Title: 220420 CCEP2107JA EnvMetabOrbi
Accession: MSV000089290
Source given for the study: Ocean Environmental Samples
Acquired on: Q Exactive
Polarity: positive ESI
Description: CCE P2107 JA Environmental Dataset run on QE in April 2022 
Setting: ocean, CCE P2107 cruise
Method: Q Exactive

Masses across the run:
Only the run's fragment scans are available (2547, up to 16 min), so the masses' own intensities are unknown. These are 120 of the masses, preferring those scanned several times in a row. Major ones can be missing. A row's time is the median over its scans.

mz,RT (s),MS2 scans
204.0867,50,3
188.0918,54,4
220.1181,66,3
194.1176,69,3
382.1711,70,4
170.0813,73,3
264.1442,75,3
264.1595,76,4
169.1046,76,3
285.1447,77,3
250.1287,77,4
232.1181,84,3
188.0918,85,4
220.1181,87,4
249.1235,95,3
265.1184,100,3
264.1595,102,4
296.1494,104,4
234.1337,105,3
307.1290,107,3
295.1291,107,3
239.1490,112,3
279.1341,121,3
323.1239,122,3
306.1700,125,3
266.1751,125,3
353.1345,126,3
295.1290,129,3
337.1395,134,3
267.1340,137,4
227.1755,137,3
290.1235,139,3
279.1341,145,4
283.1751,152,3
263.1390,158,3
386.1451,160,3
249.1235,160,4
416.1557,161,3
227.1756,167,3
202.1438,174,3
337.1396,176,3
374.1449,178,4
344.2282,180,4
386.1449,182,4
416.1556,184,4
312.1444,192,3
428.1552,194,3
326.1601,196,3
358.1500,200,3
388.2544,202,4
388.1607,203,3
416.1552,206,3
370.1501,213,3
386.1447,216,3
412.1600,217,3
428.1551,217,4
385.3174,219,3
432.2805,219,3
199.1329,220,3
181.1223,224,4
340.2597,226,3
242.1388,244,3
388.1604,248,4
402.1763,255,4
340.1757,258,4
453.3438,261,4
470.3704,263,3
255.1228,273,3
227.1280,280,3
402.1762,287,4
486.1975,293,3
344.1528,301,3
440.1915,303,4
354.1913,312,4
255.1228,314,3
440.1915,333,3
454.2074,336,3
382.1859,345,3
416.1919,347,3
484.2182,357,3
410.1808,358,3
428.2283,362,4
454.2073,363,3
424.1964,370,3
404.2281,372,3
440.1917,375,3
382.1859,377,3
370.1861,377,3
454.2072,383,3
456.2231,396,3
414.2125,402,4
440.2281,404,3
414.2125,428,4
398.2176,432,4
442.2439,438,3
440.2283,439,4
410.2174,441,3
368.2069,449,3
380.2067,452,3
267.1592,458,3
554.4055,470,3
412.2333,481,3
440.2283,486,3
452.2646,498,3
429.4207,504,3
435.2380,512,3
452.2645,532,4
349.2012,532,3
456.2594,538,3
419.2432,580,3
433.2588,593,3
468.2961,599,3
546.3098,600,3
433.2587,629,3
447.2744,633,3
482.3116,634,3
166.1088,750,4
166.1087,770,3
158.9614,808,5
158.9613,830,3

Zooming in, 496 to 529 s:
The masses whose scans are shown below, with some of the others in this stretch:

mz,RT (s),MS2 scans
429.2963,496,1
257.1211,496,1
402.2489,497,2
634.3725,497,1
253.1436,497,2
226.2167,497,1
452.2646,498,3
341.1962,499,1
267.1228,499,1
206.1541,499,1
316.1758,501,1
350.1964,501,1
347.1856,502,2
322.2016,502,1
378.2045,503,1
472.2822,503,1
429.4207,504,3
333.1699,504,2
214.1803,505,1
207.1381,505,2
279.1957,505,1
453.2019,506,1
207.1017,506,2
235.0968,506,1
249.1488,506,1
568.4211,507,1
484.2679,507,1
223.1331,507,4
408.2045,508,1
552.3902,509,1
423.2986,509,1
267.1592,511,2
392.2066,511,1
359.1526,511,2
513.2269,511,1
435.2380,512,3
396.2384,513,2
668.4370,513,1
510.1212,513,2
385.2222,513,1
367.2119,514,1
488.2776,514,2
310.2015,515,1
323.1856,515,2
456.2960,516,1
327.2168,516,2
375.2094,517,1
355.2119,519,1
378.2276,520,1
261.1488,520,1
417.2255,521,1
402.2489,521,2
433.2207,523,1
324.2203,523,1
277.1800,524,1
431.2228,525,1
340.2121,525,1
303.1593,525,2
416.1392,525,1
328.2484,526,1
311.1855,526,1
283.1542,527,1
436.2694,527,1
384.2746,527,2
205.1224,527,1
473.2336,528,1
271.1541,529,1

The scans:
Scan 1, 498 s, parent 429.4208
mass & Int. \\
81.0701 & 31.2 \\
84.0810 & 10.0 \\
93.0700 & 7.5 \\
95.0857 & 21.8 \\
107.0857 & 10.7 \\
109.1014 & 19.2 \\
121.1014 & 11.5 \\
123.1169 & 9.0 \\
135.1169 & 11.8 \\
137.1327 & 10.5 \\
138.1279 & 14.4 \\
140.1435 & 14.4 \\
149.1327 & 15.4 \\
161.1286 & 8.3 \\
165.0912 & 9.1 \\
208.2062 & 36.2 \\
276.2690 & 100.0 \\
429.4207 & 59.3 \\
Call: [M+H]+ of C29H52N2; a weak lead is CC(C)=CCNCCCCN(CC=C(C)C)CC1C(C)=CCC2C(C)(C)CCCC12C or something close to it. (p = 0.51).
Fragment ions: 429.4207 = C29H53N2+ precursor | 276.2690 = C19H34N+ | 208.2062 = C14H26N+ | 149.1327 = C11H17+ | 140.1435 = C9H18N+ | 138.1279 = C9H16N+ | 137.1327 = C10H17+ | 135.1169 = C10H15+ | 123.1169 = C9H15+ | 121.1014 = C9H13+ | 109.1014 = C8H13+ | 107.0857 = C8H11+ | 95.0857 = C7H11+ | 93.0700 = C7H9+ | 84.0810 = C5H10N+ | 81.0701 = C6H9+
Candidates for C29H52N2 [M+H]+, with the chance of each: 19% CC(C)=CCNCCCCN(CC=C(C)C)CC1C(C)=CCC2C(C)(C)CCCC12C | 10% CC(C)=CCCC(C)=CCCC(C)=CCNCCCCNCC=C(C)CCC=C(C)C (in silico) | 71% not listed

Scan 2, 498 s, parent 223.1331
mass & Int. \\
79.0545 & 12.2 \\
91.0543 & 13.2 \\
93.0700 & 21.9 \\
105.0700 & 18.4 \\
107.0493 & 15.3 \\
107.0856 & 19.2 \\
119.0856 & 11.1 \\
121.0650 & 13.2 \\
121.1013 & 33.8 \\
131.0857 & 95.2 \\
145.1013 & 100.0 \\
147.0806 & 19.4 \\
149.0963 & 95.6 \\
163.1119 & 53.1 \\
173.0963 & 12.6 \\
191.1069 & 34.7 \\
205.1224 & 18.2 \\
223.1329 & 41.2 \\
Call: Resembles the [M+H]+ spectrum of Methyl jasmonate (CCC=CCC1C(=O)CCC1CC(=O)OC, m/z 225.1485); the precursor differs by -H2. That gives C13H18O3 ([M+H]+). Suggests two fewer hydrogens (one more ring or double bond). The link is tentative.
Fragment ions: 223.1329 = C13H19O3+ precursor | 205.1224 = C13H17O2+ (H2O lost) | 191.1069 = C12H15O2+ (CH4O lost) | 173.0963 = C12H13O+ | 163.1119 = C11H15O+ (C2H4O2 lost) | 147.0806 = C10H11O+ (C3H8O2 lost) | 121.1013 = C9H13+ | 121.0650 = C8H9O+ | 119.0856 = C9H11+ | 107.0856 = C8H11+ | 107.0493 = C7H7O+ | 105.0700 = C8H9+ | 93.0700 = C7H9+ | 91.0543 = C7H7+ | 79.0545 = C6H7+

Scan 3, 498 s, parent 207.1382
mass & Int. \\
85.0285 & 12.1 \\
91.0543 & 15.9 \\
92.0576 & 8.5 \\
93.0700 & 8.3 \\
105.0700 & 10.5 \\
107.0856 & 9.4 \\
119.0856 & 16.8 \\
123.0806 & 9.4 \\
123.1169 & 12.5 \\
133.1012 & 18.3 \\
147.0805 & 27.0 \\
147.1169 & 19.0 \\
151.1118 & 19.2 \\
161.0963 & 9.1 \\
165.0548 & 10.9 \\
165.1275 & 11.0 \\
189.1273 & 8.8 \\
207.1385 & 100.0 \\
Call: Composition C13H19O2+; not identified further. (p = 1.00).
Fragment ions: 207.1385 = C13H19O2+ precursor | 189.1273 = C13H17O+ (H2O lost) | 165.1275 = C11H17O+ (C2H2O lost) | 161.0963 = C11H13O+ (C2H6O lost) | 151.1118 = C10H15O+ (C3H4O lost) | 147.1169 = C11H15+ (C2H4O2 lost) | 147.0805 = C10H11O+ (C3H8O lost) | 123.1169 = C9H15+ (C4H4O2 lost) | 123.0806 = C8H11O+ (C5H8O lost) | 119.0856 = C9H11+ (C4H8O2 lost) | 107.0856 = C8H11+ | 105.0700 = C8H9+ | 93.0700 = C7H9+ | 91.0543 = C7H7+ | 85.0285 = C4H5O2+

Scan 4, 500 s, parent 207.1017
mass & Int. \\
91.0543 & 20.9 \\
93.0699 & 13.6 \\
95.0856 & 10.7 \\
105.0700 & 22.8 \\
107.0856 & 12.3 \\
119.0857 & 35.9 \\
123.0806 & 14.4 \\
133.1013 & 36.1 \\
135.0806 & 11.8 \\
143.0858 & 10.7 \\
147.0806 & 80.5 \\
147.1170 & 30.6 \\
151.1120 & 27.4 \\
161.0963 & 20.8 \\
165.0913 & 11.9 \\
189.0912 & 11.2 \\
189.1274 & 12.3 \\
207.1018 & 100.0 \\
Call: Composition C12H15O3+; not identified further. (p = 1.00).
Fragment ions: 207.1018 = C12H15O3+ precursor | 189.0912 = C12H13O2+ (H2O lost) | 165.0913 = C10H13O2+ (C2H2O lost) | 161.0963 = C11H13O+ (CH2O2 lost) | 151.1120 = C10H15O+ (C2O2 lost) | 147.0806 = C10H11O+ (C2H4O2 lost) | 143.0858 = C11H11+ (CH2O2 + H2O lost) | 135.0806 = C9H11O+ (C3H4O2 lost) | 123.0806 = C8H11O+ (C4H4O2 lost) | 119.0857 = C9H11+ (C3H4O3 lost) | 107.0856 = C8H11+ | 105.0700 = C8H9+ | 95.0856 = C7H11+ | 93.0699 = C7H9+ | 91.0543 = C7H7+

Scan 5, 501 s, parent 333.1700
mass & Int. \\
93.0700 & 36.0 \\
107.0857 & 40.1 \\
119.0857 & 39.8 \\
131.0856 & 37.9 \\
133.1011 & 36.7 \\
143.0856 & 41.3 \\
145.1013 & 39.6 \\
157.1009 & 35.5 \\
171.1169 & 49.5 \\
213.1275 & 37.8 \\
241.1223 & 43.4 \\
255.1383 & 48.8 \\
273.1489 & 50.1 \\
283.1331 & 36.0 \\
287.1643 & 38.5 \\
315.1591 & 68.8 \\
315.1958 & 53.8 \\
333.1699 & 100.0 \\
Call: Composition C19H25O5+; not identified further. (p = 1.00).
Fragment ions: 333.1699 = C19H25O5+ precursor | 315.1591 = C19H23O4+ (H2O lost) | 287.1643 = C18H23O3+ (CH2O2 lost) | 283.1331 = C18H19O3+ | 273.1489 = C17H21O3+ (C2H4O2 lost) | 255.1383 = C17H19O2+ (C2H6O3 lost) | 241.1223 = C16H17O2+ (C3H8O3 lost) | 213.1275 = C15H17O+ | 171.1169 = C13H15+ | 157.1009 = C12H13+ | 143.0856 = C11H11+ | 119.0857 = C9H11+ | 107.0857 = C8H11+ | 93.0700 = C7H9+

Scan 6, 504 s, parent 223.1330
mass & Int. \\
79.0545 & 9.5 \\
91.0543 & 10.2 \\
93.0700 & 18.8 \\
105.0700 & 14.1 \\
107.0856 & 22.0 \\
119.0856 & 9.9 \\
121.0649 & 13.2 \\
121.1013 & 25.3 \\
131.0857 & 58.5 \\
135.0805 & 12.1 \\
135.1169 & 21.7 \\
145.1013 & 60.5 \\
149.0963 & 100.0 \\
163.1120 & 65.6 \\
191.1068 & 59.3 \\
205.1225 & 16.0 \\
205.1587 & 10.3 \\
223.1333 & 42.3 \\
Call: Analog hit: Methyl jasmonate | CCC=CCC1C(=O)CCC1CC(=O)OC | [M+H]+ | delta -2.0157 | -H2. Ion C13H19O3+, neutral C13H18O3. Reads as two fewer hydrogens (one more ring or double bond). Treat the relationship as a lead only.
Fragment ions: 223.1333 = C13H19O3+ precursor | 205.1225 = C13H17O2+ (H2O lost) | 191.1068 = C12H15O2+ (CH4O lost) | 163.1120 = C11H15O+ (C2H4O2 lost) | 121.1013 = C9H13+ | 121.0649 = C8H9O+ | 119.0856 = C9H11+ | 107.0856 = C8H11+ | 105.0700 = C8H9+ | 93.0700 = C7H9+ | 91.0543 = C7H7+ | 79.0545 = C6H7+

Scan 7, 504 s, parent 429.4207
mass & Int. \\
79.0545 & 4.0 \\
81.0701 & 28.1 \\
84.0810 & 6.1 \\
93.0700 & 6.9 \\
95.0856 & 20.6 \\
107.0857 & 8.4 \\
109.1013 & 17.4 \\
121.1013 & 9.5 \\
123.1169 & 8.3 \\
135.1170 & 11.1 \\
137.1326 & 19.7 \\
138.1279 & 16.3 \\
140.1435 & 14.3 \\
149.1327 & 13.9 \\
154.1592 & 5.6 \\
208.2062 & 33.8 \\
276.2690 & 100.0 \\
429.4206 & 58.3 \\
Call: [M+H]+ of C29H52N2; a weak lead is CC(C)=CCNCCCCN(CC=C(C)C)CC1C(C)=CCC2C(C)(C)CCCC12C or something close to it. (p = 0.51).
Fragment ions: 429.4206 = C29H53N2+ precursor | 276.2690 = C19H34N+ | 208.2062 = C14H26N+ | 154.1592 = C10H20N+ | 149.1327 = C11H17+ | 140.1435 = C9H18N+ | 138.1279 = C9H16N+ | 137.1326 = C10H17+ | 135.1170 = C10H15+ | 123.1169 = C9H15+ | 121.1013 = C9H13+ | 109.1013 = C8H13+ | 107.0857 = C8H11+ | 95.0856 = C7H11+ | 93.0700 = C7H9+ | 84.0810 = C5H10N+ | 81.0701 = C6H9+ | 79.0545 = C6H7+
Candidates for C29H52N2 [M+H]+, with the chance of each: 19% CC(C)=CCNCCCCN(CC=C(C)C)CC1C(C)=CCC2C(C)(C)CCCC12C | 10% CC(C)=CCCC(C)=CCCC(C)=CCNCCCCNCC=C(C)CCC=C(C)C (in silico) | 71% not listed

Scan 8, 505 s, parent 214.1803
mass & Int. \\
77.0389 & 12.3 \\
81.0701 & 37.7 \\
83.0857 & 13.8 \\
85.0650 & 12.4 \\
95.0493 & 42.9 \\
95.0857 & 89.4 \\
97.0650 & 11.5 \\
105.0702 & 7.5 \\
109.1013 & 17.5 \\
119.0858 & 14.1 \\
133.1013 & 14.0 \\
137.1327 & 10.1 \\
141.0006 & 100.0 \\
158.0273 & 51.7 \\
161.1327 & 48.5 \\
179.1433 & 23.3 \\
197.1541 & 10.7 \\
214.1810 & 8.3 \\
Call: Composition C12H24NO2+; not identified further. (p = 0.91).
Fragment ions: 214.1810 = C12H24NO2+ precursor | 197.1541 = C12H21O2+ (NH3 lost) | 179.1433 = C12H19O+ (H2O + NH3 lost) | 161.1327 = C12H17+ (2 H2O + NH3 lost) | 137.1327 = C10H17+ (C2H7NO2 lost) | 119.0858 = C9H11+ | 109.1013 = C8H13+ | 105.0702 = C8H9+ | 97.0650 = C6H9O+ | 95.0857 = C7H11+ | 95.0493 = C6H7O+ | 85.0650 = C5H9O+ | 83.0857 = C6H11+ | 81.0701 = C6H9+ | 77.0389 = C6H5+

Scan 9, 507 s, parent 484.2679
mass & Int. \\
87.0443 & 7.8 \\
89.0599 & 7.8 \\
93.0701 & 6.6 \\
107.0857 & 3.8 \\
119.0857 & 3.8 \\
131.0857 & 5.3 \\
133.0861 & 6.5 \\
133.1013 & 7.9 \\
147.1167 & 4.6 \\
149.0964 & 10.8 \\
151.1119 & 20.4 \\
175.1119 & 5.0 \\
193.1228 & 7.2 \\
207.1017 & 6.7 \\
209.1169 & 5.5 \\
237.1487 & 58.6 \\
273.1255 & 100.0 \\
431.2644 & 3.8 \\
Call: Low-mass fragments fit 151.1119 C10H15O+, 93.0701 C7H9+, 89.0599 C4H9O2+, 87.0443 C4H7O2+.

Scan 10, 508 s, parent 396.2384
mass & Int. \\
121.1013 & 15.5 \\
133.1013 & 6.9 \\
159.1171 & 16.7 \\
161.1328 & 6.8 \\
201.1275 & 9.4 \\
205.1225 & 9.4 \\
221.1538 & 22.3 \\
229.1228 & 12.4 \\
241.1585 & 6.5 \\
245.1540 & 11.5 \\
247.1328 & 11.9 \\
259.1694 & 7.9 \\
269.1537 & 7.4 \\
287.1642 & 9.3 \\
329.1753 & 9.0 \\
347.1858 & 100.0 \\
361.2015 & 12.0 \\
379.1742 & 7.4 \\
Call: C21H34NO6+; most likely C21H30O6 as [M+NH4]+. No structure assigned. (p = 0.98).
Fragment ions: 361.2015 = C21H29O5+ (H2O + NH3 lost) | 347.1858 = C20H27O5+ | 329.1753 = C20H25O4+ | 287.1642 = C18H23O3+ | 269.1537 = C18H21O2+ | 259.1694 = C17H23O2+ | 247.1328 = C15H19O3+ | 245.1540 = C16H21O2+ | 221.1538 = C14H21O2+ | 205.1225 = C13H17O2+ | 201.1275 = C14H17O+ | 161.1328 = C12H17+ | 159.1171 = C12H15+ | 121.1013 = C9H13+

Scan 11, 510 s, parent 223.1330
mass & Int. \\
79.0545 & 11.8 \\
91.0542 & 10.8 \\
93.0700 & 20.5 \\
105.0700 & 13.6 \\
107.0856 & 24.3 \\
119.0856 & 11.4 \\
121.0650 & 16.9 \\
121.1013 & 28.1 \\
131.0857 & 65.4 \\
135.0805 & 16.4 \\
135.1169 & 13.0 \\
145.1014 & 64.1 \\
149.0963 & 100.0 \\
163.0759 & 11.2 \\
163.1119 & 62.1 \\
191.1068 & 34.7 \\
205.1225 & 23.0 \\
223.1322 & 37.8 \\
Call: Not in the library, but it fragments like Methyl jasmonate (CCC=CCC1C(=O)CCC1CC(=O)OC) offset by -2.0157 = -H2. That gives C13H18O3 ([M+H]+). Probably two fewer hydrogens (one more ring or double bond); the site is not known. The formula is firmer than the structure.
Fragment ions: 223.1322 = C13H19O3+ precursor | 205.1225 = C13H17O2+ (H2O lost) | 191.1068 = C12H15O2+ (CH4O lost) | 163.1119 = C11H15O+ (C2H4O2 lost) | 163.0759 = C10H11O2+ (C3H8O lost) | 121.1013 = C9H13+ | 121.0650 = C8H9O+ | 119.0856 = C9H11+ | 107.0856 = C8H11+ | 105.0700 = C8H9+ | 93.0700 = C7H9+ | 91.0542 = C7H7+ | 79.0545 = C6H7+

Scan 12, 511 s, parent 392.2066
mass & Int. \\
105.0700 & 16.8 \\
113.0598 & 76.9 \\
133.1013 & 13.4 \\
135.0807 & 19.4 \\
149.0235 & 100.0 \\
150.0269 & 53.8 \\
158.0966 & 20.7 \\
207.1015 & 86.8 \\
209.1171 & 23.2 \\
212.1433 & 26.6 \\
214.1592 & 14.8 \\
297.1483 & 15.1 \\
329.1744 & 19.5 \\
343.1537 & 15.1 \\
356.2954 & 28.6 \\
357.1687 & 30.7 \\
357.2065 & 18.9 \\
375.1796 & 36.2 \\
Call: Best ion formula, uncertain: C21H30NO6+. (p = 0.81).
Fragment ions: 375.1796 = C21H27O6+ (NH3 lost) | 343.1537 = C20H23O5+ | 329.1744 = C20H25O4+ (CH5NO2 lost) | 297.1483 = C19H21O3+ | 214.1592 = C15H20N+ | 212.1433 = C15H18N+ | 209.1171 = C12H17O3+ | 207.1015 = C12H15O3+ | 158.0966 = C11H12N+ | 149.0235 = C8H5O3+ | 135.0807 = C9H11O+ | 113.0598 = C6H9O2+ | 105.0700 = C8H9+

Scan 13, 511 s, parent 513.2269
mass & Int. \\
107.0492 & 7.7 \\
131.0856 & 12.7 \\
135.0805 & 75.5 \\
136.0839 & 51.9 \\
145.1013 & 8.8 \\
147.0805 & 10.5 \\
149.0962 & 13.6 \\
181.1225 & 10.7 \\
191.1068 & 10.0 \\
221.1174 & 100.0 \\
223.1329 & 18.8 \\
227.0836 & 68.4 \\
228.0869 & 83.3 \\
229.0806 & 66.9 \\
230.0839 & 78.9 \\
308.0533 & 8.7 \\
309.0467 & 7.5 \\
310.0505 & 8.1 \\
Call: Low-mass fragments fit 135.0805 C9H11O+, 107.0492 C7H7O+.

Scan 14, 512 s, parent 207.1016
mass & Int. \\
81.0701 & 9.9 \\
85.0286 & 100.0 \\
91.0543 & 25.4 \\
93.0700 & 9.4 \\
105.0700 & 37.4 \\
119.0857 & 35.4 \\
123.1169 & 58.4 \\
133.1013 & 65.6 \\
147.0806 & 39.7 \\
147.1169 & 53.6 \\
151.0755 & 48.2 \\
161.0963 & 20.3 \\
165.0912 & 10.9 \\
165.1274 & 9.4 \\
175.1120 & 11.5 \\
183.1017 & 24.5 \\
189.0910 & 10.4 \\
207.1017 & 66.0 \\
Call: Composition C12H15O3+; not identified further. (p = 1.00).
Fragment ions: 207.1017 = C12H15O3+ precursor | 189.0910 = C12H13O2+ (H2O lost) | 165.0912 = C10H13O2+ (C2H2O lost) | 161.0963 = C11H13O+ (CH2O2 lost) | 151.0755 = C9H11O2+ (C3H4O lost) | 147.0806 = C10H11O+ (C2H4O2 lost) | 123.1169 = C9H15+ (C3O3 lost) | 119.0857 = C9H11+ (C3H4O3 lost) | 105.0700 = C8H9+ | 93.0700 = C7H9+ | 91.0543 = C7H7+ | 85.0286 = C4H5O2+ | 81.0701 = C6H9+

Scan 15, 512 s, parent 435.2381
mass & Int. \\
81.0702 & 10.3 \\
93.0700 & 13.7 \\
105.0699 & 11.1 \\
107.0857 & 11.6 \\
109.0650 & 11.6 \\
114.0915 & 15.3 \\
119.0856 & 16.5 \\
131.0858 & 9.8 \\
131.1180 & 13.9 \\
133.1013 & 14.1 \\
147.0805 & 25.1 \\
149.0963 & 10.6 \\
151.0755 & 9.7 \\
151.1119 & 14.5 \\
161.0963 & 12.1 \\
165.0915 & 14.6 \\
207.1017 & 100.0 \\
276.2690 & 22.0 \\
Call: Composition C24H35O7+; not identified further. (p = 0.99).
Fragment ions: 207.1017 = C12H15O3+ | 165.0915 = C10H13O2+ | 161.0963 = C11H13O+ | 151.1119 = C10H15O+ | 151.0755 = C9H11O2+ | 147.0805 = C10H11O+ | 119.0856 = C9H11+ | 109.0650 = C7H9O+ | 107.0857 = C8H11+ | 105.0699 = C8H9+ | 93.0700 = C7H9+ | 81.0702 = C6H9+

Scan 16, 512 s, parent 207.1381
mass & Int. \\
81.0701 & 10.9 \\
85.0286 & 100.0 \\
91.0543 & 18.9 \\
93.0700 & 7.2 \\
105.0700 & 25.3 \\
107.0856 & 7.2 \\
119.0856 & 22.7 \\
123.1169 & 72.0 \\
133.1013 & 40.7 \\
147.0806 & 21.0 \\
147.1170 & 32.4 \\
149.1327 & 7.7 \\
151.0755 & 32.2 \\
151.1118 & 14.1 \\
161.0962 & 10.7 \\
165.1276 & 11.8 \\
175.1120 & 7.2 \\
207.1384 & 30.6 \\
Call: Composition C13H19O2+; not identified further. (p = 1.00).
Fragment ions: 207.1384 = C13H19O2+ precursor | 175.1120 = C12H15O+ (CH4O lost) | 165.1276 = C11H17O+ (C2H2O lost) | 161.0962 = C11H13O+ (C2H6O lost) | 151.1118 = C10H15O+ (C3H4O lost) | 151.0755 = C9H11O2+ (C4H8 lost) | 149.1327 = C11H17+ (C2H2O2 lost) | 147.1170 = C11H15+ (C2H4O2 lost) | 147.0806 = C10H11O+ (C3H8O lost) | 123.1169 = C9H15+ (C4H4O2 lost) | 119.0856 = C9H11+ (C4H8O2 lost) | 107.0856 = C8H11+ | 105.0700 = C8H9+ | 93.0700 = C7H9+ | 91.0543 = C7H7+ | 85.0286 = C4H5O2+ | 81.0701 = C6H9+

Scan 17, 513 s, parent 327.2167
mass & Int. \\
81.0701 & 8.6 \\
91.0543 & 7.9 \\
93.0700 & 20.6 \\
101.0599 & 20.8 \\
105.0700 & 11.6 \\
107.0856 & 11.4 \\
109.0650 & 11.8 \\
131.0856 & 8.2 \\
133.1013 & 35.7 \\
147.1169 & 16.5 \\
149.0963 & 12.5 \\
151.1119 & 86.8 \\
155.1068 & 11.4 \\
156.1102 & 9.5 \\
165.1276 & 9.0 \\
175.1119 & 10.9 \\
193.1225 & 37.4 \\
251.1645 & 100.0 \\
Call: C18H31O5+; most likely C18H30O5 as [M+H]+. No structure assigned. (p = 0.84).
Fragment ions: 251.1645 = C15H23O3+ (C3H8O2 lost) | 193.1225 = C12H17O2+ | 175.1119 = C12H15O+ | 165.1276 = C11H17O+ | 155.1068 = C9H15O2+ | 151.1119 = C10H15O+ | 147.1169 = C11H15+ | 109.0650 = C7H9O+ | 107.0856 = C8H11+ | 105.0700 = C8H9+ | 101.0599 = C5H9O2+ | 93.0700 = C7H9+ | 91.0543 = C7H7+ | 81.0701 = C6H9+

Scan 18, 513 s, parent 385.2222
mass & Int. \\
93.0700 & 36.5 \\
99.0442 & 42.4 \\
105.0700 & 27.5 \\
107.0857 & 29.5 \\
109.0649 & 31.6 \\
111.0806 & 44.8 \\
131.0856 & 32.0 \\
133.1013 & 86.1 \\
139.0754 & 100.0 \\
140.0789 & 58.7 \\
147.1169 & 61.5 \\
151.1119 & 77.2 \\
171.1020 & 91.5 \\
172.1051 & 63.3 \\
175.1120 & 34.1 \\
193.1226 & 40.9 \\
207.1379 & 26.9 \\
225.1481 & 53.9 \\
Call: C20H33O7+; most likely C20H32O7 as [M+H]+. No structure assigned. (p = 0.82).
Fragment ions: 225.1481 = C13H21O3+ | 207.1379 = C13H19O2+ | 193.1226 = C12H17O2+ | 175.1120 = C12H15O+ | 171.1020 = C9H15O3+ | 151.1119 = C10H15O+ | 147.1169 = C11H15+ | 139.0754 = C8H11O2+ | 111.0806 = C7H11O+ | 109.0649 = C7H9O+ | 107.0857 = C8H11+ | 105.0700 = C8H9+ | 99.0442 = C5H7O2+ | 93.0700 = C7H9+

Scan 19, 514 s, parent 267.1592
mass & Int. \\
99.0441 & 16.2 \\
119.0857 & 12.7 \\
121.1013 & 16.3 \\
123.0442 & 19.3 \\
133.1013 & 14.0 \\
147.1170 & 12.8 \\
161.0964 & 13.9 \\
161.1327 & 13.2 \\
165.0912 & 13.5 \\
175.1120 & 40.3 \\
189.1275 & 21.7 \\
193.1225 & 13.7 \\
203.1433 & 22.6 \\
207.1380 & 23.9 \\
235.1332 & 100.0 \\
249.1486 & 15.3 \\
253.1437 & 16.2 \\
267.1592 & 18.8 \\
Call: Composition C15H23O4+; not identified further. (p = 1.00).
Fragment ions: 267.1592 = C15H23O4+ precursor | 253.1437 = C14H21O4+ (CH2 lost) | 249.1486 = C15H21O3+ (H2O lost) | 235.1332 = C14H19O3+ (CH4O lost) | 207.1380 = C13H19O2+ (C2H4O2 lost) | 203.1433 = C14H19O+ (CH2O2 + H2O lost) | 193.1225 = C12H17O2+ (C3H6O2 lost) | 189.1275 = C13H17O+ (C2H6O3 lost) | 175.1120 = C12H15O+ (C3H8O3 lost) | 165.0912 = C10H13O2+ | 161.1327 = C12H17+ | 161.0964 = C11H13O+ | 147.1170 = C11H15+ | 123.0442 = C7H7O2+ | 121.1013 = C9H13+ | 119.0857 = C9H11+ | 99.0441 = C5H7O2+

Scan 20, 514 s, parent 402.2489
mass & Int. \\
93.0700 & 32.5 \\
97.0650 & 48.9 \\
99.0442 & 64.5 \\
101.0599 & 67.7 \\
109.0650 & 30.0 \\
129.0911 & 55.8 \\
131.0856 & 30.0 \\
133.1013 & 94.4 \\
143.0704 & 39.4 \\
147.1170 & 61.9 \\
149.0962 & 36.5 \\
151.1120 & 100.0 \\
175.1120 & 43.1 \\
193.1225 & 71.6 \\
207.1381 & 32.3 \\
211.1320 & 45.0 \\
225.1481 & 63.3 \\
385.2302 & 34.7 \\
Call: C20H36NO7+; most likely C20H32O7 as [M+NH4]+. No structure assigned. (p = 0.98).
Fragment ions: 225.1481 = C13H21O3+ | 207.1381 = C13H19O2+ | 193.1225 = C12H17O2+ | 175.1120 = C12H15O+ | 151.1120 = C10H15O+ | 147.1170 = C11H15+ | 143.0704 = C7H11O3+ | 129.0911 = C7H13O2+ | 109.0650 = C7H9O+ | 101.0599 = C5H9O2+ | 99.0442 = C5H7O2+ | 97.0650 = C6H9O+ | 93.0700 = C7H9+

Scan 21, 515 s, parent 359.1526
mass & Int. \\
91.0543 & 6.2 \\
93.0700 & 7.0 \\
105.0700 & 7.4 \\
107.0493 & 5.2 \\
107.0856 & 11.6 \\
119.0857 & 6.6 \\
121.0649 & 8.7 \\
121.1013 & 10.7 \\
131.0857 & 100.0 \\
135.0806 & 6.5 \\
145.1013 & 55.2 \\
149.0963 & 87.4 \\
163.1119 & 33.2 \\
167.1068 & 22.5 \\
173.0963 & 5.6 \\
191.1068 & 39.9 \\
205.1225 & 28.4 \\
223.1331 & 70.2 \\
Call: C17H27O6S+; most likely C17H26O6S as [M+H]+. No structure assigned. (p = 0.75).
Fragment ions: 223.1331 = C13H19O3+ | 205.1225 = C13H17O2+ | 191.1068 = C12H15O2+ | 173.0963 = C12H13O+ | 167.1068 = C10H15O2+ | 163.1119 = C11H15O+ | 135.0806 = C9H11O+ | 121.1013 = C9H13+ | 121.0649 = C8H9O+ | 119.0857 = C9H11+ | 107.0856 = C8H11+ | 107.0493 = C7H7O+ | 105.0700 = C8H9+ | 93.0700 = C7H9+ | 91.0543 = C7H7+

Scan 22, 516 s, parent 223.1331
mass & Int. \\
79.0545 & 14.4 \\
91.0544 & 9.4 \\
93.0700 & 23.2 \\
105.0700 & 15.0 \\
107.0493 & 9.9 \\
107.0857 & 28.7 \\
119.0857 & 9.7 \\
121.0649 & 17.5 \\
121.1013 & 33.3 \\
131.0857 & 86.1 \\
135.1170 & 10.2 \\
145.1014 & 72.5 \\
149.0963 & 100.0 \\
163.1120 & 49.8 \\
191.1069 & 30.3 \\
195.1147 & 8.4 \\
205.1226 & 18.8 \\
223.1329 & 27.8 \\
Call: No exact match. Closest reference: Methyl jasmonate, CCC=CCC1C(=O)CCC1CC(=O)OC ([M+H]+ 225.1485), shifted by -2.0157 (-H2). That gives C13H18O3 ([M+H]+). Likely change: two fewer hydrogens (one more ring or double bond). The link is tentative.
Fragment ions: 223.1329 = C13H19O3+ precursor | 205.1226 = C13H17O2+ (H2O lost) | 191.1069 = C12H15O2+ (CH4O lost) | 163.1120 = C11H15O+ (C2H4O2 lost) | 121.1013 = C9H13+ | 121.0649 = C8H9O+ | 119.0857 = C9H11+ | 107.0857 = C8H11+ | 107.0493 = C7H7O+ | 105.0700 = C8H9+ | 93.0700 = C7H9+ | 91.0544 = C7H7+ | 79.0545 = C6H7+

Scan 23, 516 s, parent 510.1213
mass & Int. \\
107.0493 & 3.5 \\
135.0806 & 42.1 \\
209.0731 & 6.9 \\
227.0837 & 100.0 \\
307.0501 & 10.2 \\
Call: Low-mass fragments fit 135.0806 C9H11O+. Ranked ion formulas (unconfirmed): C17H29KNO14+, score 0.43.

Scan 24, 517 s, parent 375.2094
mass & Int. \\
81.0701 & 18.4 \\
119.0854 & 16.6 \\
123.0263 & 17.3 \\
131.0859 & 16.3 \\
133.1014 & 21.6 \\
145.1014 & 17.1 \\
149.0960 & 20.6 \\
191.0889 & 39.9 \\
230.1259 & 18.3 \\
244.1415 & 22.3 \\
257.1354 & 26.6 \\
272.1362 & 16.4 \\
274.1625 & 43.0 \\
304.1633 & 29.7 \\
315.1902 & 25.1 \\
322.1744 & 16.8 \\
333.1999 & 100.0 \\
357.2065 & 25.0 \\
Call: Precursor loses C2H2O to 333.1999. Low-mass fragments fit 119.0854 C9H11+, 81.0701 C6H9+.

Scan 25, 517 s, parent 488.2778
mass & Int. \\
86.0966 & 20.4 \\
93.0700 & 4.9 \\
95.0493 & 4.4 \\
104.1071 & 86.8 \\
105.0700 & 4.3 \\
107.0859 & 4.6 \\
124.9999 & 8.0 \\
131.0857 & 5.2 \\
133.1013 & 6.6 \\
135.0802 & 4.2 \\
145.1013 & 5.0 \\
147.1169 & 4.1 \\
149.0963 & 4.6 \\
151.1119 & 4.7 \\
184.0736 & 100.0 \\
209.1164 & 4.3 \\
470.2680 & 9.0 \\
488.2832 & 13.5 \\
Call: Lipid: LPC 16:4 (C24H42NO7P, [M+H]+).
Fragment ions: 488.2832 = C24H43NO7P+ precursor | 470.2680 = C24H41NO6P+ (H2O lost) | 209.1164 = C12H17O3+ | 184.0736 = C5H15NO4P+ | 151.1119 = C10H15O+ | 147.1169 = C11H15+ | 135.0802 = C9H11O+ | 124.9999 = C2H6O4P+ | 107.0859 = C8H11+ | 105.0700 = C8H9+ | 104.1071 = C5H14NO+ | 95.0493 = C6H7O+ | 93.0700 = C7H9+ | 86.0966 = C5H12N+

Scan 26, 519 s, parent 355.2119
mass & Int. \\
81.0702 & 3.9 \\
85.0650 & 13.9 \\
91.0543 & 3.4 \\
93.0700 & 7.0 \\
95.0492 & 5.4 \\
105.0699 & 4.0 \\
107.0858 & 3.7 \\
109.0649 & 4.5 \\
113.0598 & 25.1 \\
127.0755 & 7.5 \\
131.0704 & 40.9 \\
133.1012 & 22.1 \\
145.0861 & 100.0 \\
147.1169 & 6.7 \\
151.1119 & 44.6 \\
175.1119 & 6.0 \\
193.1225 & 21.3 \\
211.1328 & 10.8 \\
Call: C19H31O6+; most likely C19H30O6 as [M+H]+. No structure assigned. (p = 0.86).
Fragment ions: 211.1328 = C12H19O3+ | 193.1225 = C12H17O2+ | 175.1119 = C12H15O+ | 151.1119 = C10H15O+ | 147.1169 = C11H15+ | 131.0704 = C6H11O3+ | 127.0755 = C7H11O2+ | 113.0598 = C6H9O2+ | 109.0649 = C7H9O+ | 105.0699 = C8H9+ | 95.0492 = C6H7O+ | 93.0700 = C7H9+ | 85.0650 = C5H9O+

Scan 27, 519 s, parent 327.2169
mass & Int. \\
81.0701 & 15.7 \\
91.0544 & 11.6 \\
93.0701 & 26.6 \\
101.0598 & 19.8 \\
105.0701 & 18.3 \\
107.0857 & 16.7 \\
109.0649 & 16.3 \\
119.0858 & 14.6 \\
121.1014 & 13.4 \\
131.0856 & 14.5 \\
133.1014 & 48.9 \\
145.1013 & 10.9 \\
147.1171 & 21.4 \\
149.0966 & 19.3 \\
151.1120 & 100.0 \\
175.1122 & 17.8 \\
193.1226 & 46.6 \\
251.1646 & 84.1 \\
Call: C18H31O5+; most likely C18H30O5 as [M+H]+. No structure assigned. (p = 0.84).
Fragment ions: 251.1646 = C15H23O3+ (C3H8O2 lost) | 193.1226 = C12H17O2+ | 175.1122 = C12H15O+ | 151.1120 = C10H15O+ | 147.1171 = C11H15+ | 121.1014 = C9H13+ | 119.0858 = C9H11+ | 109.0649 = C7H9O+ | 107.0857 = C8H11+ | 105.0701 = C8H9+ | 101.0598 = C5H9O2+ | 93.0701 = C7H9+ | 91.0544 = C7H7+ | 81.0701 = C6H9+

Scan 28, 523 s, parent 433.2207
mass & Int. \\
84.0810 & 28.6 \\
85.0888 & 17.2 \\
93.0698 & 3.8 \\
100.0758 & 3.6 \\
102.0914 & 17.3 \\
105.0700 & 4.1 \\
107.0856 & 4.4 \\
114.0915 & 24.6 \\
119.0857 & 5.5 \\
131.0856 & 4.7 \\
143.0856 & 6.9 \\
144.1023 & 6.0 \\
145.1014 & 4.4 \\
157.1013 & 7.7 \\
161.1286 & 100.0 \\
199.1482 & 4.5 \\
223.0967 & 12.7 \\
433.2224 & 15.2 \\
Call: Low-mass fragments fit 161.1286 C7H17N2O2+, 157.1013 C12H13+, 144.1023 C7H14NO2+, 143.0856 C11H11+, 119.0857 C9H11+, 114.0915 C6H12NO+, 102.0914 C5H12NO+, 84.0810 C5H10N+.

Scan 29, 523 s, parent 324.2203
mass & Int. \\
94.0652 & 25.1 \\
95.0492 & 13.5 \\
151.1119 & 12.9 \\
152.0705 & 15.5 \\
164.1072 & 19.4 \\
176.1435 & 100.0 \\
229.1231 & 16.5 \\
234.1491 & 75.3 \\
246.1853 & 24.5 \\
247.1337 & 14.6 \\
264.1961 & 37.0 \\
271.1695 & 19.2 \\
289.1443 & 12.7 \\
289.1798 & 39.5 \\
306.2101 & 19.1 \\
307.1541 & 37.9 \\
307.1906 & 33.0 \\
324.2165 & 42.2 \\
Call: Precursor loses H2O to 306.2101. Low-mass fragments fit 95.0492 C6H7O+, 94.0652 C6H8N+.

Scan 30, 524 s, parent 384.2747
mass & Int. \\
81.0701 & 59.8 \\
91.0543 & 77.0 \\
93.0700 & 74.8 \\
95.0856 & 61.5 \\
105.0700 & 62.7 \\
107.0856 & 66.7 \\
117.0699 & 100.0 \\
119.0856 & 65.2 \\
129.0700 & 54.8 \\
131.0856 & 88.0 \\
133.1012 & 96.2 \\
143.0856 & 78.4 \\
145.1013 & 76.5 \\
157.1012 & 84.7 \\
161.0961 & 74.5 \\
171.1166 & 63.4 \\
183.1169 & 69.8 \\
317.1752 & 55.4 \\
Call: C21H38NO5+; most likely C21H34O5 as [M+NH4]+. No structure assigned. (p = 0.90).
Fragment ions: 183.1169 = C14H15+ | 171.1166 = C13H15+ | 161.0961 = C11H13O+ | 157.1012 = C12H13+ | 143.0856 = C11H11+ | 129.0700 = C10H9+ | 119.0856 = C9H11+ | 117.0699 = C9H9+ | 107.0856 = C8H11+ | 105.0700 = C8H9+ | 95.0856 = C7H11+ | 93.0700 = C7H9+ | 91.0543 = C7H7+ | 81.0701 = C6H9+

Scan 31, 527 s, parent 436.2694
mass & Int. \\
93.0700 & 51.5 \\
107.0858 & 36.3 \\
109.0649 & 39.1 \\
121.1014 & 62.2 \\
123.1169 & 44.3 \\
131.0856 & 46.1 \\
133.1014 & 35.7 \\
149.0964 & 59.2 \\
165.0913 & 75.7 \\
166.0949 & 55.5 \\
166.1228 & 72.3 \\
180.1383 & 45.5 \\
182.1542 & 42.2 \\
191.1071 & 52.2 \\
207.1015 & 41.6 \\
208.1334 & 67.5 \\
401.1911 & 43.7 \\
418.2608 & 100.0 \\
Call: Composition C24H38NO6+; not identified further. (p = 0.98).
Fragment ions: 208.1334 = C12H18NO2+ | 207.1015 = C12H15O3+ | 191.1071 = C12H15O2+ | 182.1542 = C11H20NO+ | 180.1383 = C11H18NO+ | 166.1228 = C10H16NO+ | 165.0913 = C10H13O2+ | 123.1169 = C9H15+ | 121.1014 = C9H13+ | 109.0649 = C7H9O+ | 107.0858 = C8H11+ | 93.0700 = C7H9+

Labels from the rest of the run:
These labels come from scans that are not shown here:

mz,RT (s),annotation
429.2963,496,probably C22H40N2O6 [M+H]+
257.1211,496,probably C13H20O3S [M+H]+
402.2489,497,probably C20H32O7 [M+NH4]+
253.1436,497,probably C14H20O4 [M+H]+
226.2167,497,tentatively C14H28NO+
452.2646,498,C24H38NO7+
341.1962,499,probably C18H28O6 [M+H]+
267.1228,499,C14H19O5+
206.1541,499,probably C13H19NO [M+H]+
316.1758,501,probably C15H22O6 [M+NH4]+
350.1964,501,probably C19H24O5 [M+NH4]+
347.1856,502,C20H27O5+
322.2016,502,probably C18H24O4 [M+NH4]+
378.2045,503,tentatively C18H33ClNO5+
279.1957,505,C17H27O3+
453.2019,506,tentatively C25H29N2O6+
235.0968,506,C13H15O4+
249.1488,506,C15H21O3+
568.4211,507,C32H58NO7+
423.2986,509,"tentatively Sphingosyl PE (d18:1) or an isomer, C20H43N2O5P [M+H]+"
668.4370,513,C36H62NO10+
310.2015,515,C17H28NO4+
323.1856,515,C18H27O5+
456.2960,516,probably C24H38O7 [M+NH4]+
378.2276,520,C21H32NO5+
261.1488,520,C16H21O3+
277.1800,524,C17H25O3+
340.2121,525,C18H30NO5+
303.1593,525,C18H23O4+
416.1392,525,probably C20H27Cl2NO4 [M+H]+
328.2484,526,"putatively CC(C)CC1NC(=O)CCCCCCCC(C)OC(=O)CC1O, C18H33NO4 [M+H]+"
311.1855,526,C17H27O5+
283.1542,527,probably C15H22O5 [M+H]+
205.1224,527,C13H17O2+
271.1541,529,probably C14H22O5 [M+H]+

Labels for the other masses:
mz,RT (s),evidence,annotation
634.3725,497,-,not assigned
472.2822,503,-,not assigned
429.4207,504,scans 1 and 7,"tentatively CC(C)=CCNCCCCN(CC=C(C)C)CC1C(C)=CCC2C(C)(C)CCCC12C or an isomer, C29H52N2 [M+H]+"
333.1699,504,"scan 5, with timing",probably [M+H]+ of the molecule that gives 350.1964 (C19H24O5)
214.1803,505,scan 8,C12H24NO2+
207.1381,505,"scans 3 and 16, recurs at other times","C13H19O2+ (perhaps background, or a peak's tail)"
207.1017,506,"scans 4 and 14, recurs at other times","C12H15O3+ (perhaps background, or a peak's tail)"
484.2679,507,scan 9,not assigned
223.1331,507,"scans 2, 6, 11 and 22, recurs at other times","probably C13H18O3 [M+H]+ (perhaps background, or a peak's tail)"
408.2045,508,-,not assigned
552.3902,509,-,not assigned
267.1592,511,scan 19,C15H23O4+
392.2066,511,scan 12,tentatively C21H30NO6+
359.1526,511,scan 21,probably C17H26O6S [M+H]+
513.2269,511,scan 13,not assigned
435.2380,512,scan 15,C24H35O7+
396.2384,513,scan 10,probably C21H30O6 [M+NH4]+
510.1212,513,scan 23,not assigned
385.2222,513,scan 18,probably C20H32O7 [M+H]+
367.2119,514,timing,probably [M+H-H2O]+ of the molecule that gives 385.2222 (C20H32O7)
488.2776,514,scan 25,"LPC 16:4, C24H42NO7P [M+H]+"
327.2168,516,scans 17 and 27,probably C18H30O5 [M+H]+
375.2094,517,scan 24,not assigned
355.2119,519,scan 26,probably C19H30O6 [M+H]+
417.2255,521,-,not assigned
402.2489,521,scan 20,probably C20H32O7 [M+NH4]+
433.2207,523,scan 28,not assigned
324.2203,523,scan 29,not assigned
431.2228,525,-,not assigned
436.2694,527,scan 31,C24H38NO6+
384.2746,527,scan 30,probably C21H34O5 [M+NH4]+
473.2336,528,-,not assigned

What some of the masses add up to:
- At 501 s, 2 masses probably come from one molecule, C19H24O5: 350.1964 [M+NH4]+ and 333.1699 [M+H]+.
- At 513 s, 2 masses probably come from one molecule, C20H32O7: 385.2222 [M+H]+ and 367.2119 [M+H-H2O]+.